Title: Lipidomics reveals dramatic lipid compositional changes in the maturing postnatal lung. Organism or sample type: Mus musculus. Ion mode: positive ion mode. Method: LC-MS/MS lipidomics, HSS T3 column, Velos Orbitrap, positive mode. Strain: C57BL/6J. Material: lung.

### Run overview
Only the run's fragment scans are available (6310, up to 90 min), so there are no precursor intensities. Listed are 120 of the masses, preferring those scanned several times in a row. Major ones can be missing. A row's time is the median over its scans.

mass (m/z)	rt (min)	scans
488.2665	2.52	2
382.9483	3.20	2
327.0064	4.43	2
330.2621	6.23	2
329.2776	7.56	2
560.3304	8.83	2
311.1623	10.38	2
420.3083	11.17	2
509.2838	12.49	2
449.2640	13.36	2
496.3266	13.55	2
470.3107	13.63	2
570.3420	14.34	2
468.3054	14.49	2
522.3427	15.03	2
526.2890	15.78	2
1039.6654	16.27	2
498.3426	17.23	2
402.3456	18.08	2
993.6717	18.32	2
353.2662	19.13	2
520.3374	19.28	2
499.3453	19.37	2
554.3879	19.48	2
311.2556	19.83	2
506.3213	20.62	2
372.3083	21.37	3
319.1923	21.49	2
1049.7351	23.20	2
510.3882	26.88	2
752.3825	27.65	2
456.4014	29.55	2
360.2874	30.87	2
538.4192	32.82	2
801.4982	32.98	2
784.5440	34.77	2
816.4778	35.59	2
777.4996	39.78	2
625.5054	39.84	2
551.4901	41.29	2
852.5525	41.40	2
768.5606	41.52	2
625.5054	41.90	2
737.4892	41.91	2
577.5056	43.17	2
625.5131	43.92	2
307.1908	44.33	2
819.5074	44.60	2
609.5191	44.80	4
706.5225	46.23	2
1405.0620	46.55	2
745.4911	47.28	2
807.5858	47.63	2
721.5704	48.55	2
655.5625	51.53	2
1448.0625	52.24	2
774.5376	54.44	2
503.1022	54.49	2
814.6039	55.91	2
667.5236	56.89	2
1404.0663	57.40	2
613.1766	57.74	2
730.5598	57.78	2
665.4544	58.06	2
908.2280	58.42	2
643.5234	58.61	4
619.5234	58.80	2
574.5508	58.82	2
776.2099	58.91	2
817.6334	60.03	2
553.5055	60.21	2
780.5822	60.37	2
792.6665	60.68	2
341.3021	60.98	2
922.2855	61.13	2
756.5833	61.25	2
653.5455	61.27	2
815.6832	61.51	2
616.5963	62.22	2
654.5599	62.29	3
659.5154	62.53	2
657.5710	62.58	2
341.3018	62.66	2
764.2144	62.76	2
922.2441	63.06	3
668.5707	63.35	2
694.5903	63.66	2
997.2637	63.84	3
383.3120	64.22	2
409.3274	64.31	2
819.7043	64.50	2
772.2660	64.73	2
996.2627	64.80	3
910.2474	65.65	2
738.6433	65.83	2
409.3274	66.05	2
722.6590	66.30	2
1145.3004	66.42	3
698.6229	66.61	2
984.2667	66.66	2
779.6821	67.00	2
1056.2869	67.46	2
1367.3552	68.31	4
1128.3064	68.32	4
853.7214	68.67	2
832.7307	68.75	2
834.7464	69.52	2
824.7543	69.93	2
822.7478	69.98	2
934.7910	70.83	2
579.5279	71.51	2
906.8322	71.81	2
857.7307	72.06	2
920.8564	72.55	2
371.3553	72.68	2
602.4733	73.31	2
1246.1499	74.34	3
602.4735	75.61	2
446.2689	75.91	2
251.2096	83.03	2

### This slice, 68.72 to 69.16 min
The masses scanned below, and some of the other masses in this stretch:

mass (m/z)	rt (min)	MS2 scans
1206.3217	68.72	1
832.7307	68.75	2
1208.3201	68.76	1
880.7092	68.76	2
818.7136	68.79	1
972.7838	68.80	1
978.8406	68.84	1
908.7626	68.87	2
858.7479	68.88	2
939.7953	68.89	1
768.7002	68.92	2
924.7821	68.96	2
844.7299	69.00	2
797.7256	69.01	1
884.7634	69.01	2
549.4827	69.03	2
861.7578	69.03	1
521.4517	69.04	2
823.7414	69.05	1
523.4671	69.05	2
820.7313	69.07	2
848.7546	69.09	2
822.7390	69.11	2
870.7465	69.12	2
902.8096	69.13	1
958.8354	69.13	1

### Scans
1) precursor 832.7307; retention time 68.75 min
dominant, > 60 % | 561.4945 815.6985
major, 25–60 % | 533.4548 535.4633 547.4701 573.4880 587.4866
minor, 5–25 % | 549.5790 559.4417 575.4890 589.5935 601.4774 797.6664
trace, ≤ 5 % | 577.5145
Composition C52H98NO6+; not identified further. Confidence 0.98.
Peak formulas, by exact mass:
  587.4866 C37H65NO4+•
  577.5145 C37H69O4+
  575.4890 C36H65NO4+•
  547.4701 C35H63O4+
  533.4548 C34H61O4+

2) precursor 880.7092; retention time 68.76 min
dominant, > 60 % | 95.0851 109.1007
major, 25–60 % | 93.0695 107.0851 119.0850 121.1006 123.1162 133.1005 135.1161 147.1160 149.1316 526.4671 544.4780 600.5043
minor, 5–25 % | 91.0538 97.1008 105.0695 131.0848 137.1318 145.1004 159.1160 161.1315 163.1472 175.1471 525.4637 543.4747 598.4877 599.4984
By mass alone: 163.1472 C12H19+, 161.1315 C12H17+, 159.1160 C12H15+, 149.1316 C11H17+, 147.1160 C11H15+, 145.1004 C11H13+, 137.1318 C10H17+, 135.1161 C10H15+, 133.1005 C10H13+, 131.0848 C10H11+, 123.1162 C9H15+, 121.1006 C9H13+, 119.0850 C9H11+, 109.1007 C8H13+, 107.0851 C8H11+, 105.0695 C8H9+, 97.1008 C7H13+, 95.0851 C7H11+, 93.0695 C7H9+, 91.0538 C7H7+. Formula: undetermined. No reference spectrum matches.

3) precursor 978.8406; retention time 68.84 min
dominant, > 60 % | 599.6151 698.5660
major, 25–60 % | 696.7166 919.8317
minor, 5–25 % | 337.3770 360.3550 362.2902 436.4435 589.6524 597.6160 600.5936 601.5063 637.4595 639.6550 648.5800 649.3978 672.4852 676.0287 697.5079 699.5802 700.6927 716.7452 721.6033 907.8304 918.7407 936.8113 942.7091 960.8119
Composition C63H112NO6+; not identified further. Confidence 0.93.
Peak formulas, by exact mass:
  960.8119 C63H108O6+•
  936.8113 C61H108O6+•
  919.8317 C61H109NO4+•
  700.6927 C47H90NO2+
  698.5660 C44H76NO5+
  696.7166 C45H94NO3+
  648.5800 C45H76O2+•
  597.6160 C39H81O3+

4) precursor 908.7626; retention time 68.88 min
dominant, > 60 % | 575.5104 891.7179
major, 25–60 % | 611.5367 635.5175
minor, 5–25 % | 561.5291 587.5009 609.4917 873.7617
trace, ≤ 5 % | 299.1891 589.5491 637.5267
Best ion formula, uncertain: C58H102NO6+.

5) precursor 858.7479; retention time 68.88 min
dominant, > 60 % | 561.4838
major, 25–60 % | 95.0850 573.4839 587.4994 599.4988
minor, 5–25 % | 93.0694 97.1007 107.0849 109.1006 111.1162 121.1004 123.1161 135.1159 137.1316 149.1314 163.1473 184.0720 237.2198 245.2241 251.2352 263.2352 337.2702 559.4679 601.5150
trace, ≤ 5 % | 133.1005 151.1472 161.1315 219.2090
[M+NH4]+ of TG 51:4, C54H96O6 (rule-based lipid annotation).
Peak formulas, by exact mass:
  601.5150 C39H69O4+
  599.4988 C39H67O4+
  587.4994 C38H67O4+
  573.4839 C37H65O4+
  561.4838 C36H65O4+
  559.4679 C36H63O4+
  337.2702 C21H37O3+
  263.2352 C18H31O+
  251.2352 C17H31O+
  245.2241 C18H29+
  237.2198 C16H29O+
  219.2090 C16H27+
  163.1473 C12H19+
  161.1315 C12H17+
  151.1472 C11H19+
  149.1314 C11H17+
  137.1316 C10H17+
  135.1159 C10H15+
  133.1005 C10H13+
  123.1161 C9H15+
  121.1004 C9H13+
  111.1162 C8H15+
  109.1006 C8H13+
  107.0849 C8H11+
  97.1007 C7H13+
  95.0850 C7H11+
  93.0694 C7H9+

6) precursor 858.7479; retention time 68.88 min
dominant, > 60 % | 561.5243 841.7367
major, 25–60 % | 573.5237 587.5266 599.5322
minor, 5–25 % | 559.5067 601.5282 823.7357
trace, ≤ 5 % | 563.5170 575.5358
Best ion formula, uncertain: C54H100NO6+.

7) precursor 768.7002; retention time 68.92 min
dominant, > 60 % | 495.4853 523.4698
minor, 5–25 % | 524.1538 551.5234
Best ion formula, uncertain: C47H94NO6+.
Peak formulas, by exact mass:
  523.4698 C33H63O4+

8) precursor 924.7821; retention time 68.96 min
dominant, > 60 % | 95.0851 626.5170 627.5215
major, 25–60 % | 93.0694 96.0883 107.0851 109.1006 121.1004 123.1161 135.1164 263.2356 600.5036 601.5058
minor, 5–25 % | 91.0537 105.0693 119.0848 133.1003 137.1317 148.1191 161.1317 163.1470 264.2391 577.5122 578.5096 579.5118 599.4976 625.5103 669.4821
By mass alone: 163.1470 C12H19+, 161.1317 C12H17+, 137.1317 C10H17+, 135.1164 C10H15+, 133.1003 C10H13+, 123.1161 C9H15+, 121.1004 C9H13+, 119.0848 C9H11+, 109.1006 C8H13+, 107.0851 C8H11+, 105.0693 C8H9+, 95.0851 C7H11+, 93.0694 C7H9+, 91.0537 C7H7+. Formula: undetermined. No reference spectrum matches.

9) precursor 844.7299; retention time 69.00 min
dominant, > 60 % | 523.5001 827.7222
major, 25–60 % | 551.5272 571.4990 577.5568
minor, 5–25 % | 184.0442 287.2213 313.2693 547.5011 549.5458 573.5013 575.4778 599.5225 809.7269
Composition C53H98NO6+; not identified further. This scan alone may not settle the call.

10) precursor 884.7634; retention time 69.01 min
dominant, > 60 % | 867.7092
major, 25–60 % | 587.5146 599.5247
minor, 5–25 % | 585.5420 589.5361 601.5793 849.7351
Best ion formula, uncertain: C56H102NO6+. Some main peaks are unassigned, so the spectrum may be mixed.

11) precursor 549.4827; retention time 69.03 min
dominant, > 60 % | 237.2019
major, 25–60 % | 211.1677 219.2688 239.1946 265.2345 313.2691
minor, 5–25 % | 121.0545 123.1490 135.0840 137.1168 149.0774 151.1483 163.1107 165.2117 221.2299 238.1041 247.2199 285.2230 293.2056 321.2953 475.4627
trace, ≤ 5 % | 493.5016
Composition C35H65O4+; not identified further. This scan alone may not settle the call. Some main peaks are unassigned, so the spectrum may be mixed.

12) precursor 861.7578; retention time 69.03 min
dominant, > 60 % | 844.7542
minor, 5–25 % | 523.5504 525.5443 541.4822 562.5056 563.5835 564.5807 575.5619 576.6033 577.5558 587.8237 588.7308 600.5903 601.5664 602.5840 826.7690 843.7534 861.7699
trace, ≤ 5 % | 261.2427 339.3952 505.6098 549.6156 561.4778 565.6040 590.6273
Composition C53H101N2O6+; not identified further. Another ion of the same compound would help confirm this. Confidence 0.94.
Peak formulas, by exact mass:
  861.7699 C53H101N2O6+ (precursor)
  844.7542 C53H100N2O5+•
  843.7534 C53H99N2O5+ (loss of H2O)
  602.5840 C40H76NO2+
  601.5664 C39H73N2O2+
  600.5903 C37H78NO4+
  576.6033 C39H78NO+
  563.5835 C37H75N2O+
  562.5056 C35H66N2O3+•
  339.3952 C24H51+

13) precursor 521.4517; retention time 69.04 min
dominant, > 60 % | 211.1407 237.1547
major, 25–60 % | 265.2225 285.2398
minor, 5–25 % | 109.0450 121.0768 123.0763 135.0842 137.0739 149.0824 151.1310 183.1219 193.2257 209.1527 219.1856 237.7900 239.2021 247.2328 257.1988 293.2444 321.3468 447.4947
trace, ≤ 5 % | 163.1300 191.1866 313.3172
Composition C33H61O4+; not identified further. This scan alone may not settle the call. Some main peaks are unassigned, so the spectrum may be mixed.

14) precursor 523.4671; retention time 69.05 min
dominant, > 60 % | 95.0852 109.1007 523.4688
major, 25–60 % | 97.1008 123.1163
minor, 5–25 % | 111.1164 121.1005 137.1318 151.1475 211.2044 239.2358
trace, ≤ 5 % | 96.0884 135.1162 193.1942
Best ion formula, uncertain: C33H63O4+.
Peak formulas, by exact mass:
  523.4688 C33H63O4+ (precursor)
  239.2358 C16H31O+
  211.2044 C14H27O+
  193.1942 C14H25+
  151.1475 C11H19+
  137.1318 C10H17+
  135.1162 C10H15+
  123.1163 C9H15+
  121.1005 C9H13+
  111.1164 C8H15+
  109.1007 C8H13+
  97.1008 C7H13+
  95.0852 C7H11+

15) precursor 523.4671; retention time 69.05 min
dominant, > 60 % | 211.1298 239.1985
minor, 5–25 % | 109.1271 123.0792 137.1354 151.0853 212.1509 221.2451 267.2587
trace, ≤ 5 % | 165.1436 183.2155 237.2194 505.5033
Composition C33H63O4+; not identified further. This scan alone may not settle the call.

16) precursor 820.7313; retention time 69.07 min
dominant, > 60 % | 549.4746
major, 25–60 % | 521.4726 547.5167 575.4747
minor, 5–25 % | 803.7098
Best ion formula, uncertain: C51H98NO6+. Confidence 0.70.
Peak formulas, by exact mass:
  803.7098 C51H95O6+ (loss of NH3)
  549.4746 C34H63NO4+•

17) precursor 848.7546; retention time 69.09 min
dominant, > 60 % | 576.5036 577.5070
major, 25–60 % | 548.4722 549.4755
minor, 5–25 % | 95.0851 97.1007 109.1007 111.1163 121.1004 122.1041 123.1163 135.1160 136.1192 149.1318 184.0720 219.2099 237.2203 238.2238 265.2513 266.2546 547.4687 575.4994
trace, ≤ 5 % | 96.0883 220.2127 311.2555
Best ion formula, uncertain: C53H100NO6+. The selected precursor is its M+2 isotope peak.

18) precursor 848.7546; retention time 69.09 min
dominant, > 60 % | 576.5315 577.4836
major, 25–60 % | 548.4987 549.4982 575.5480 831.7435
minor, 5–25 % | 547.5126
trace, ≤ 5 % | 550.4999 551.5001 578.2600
Composition C53H100NO6+; not identified further. The selected precursor is its M+2 isotope peak.

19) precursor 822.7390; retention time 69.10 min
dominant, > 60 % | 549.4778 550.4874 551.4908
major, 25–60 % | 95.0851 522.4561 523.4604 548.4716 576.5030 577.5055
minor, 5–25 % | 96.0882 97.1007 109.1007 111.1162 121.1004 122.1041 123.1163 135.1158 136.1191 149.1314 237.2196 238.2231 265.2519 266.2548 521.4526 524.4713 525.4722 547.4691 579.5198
Best ion formula, uncertain: C51H98NO6+. The selected precursor is its M+2 isotope peak.

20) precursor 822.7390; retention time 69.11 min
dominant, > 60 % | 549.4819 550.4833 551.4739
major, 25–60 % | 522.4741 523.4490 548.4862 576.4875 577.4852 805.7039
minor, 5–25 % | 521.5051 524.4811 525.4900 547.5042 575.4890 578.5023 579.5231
Best ion formula, uncertain: C51H98NO6+. The selected precursor is its M+2 isotope peak.

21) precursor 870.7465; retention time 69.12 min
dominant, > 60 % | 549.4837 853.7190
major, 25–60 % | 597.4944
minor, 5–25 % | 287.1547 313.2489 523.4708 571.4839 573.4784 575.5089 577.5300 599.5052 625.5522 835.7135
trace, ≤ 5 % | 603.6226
Composition C55H100NO6+; not identified further. Confidence 0.97.
Peak formulas, by exact mass:
  835.7135 C55H95O5+ (loss of H2O + NH3)
  625.5522 C42H73O3+
  577.5300 C41H69O+
  549.4837 C35H65O4+
  523.4708 C33H63O4+

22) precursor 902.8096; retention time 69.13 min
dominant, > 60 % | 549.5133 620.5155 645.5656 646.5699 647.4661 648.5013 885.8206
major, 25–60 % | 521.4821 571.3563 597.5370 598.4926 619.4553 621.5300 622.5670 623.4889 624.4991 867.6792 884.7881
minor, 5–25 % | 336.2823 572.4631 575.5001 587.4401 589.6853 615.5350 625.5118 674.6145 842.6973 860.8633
Composition C57H108NO6+; not identified further.

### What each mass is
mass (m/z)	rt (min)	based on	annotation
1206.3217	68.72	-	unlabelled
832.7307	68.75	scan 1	C52H98NO6+
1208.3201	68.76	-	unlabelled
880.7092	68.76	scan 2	unlabelled
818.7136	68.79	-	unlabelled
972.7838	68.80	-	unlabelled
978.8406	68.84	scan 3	C63H112NO6+
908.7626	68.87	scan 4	tentatively C58H102NO6+
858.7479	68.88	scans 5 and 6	TG 51:4, C54H96O6 [M+NH4]+
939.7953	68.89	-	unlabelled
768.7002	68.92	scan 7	tentatively C47H94NO6+
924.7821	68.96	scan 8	unlabelled
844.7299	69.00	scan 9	probably C53H98NO6+
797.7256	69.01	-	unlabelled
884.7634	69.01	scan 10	tentatively C56H102NO6+ (the spectrum may be mixed)
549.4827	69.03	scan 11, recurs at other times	probably C35H65O4+ (the spectrum may be mixed) (perhaps background, or a peak's tail)
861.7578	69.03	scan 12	probably C53H101N2O6+
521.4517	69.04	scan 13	probably C33H61O4+ (the spectrum may be mixed)
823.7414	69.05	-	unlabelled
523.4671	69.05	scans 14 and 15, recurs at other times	tentatively C33H63O4+ (perhaps background, or a peak's tail)
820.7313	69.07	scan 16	tentatively C51H98NO6+
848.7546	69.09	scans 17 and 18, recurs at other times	perhaps an isotope peak of C53H100NO6+ (perhaps background, or a peak's tail)
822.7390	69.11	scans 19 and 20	perhaps an isotope peak of C51H98NO6+
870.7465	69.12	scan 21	C55H100NO6+
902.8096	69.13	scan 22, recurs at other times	probably C57H108NO6+ (perhaps background, or a peak's tail)
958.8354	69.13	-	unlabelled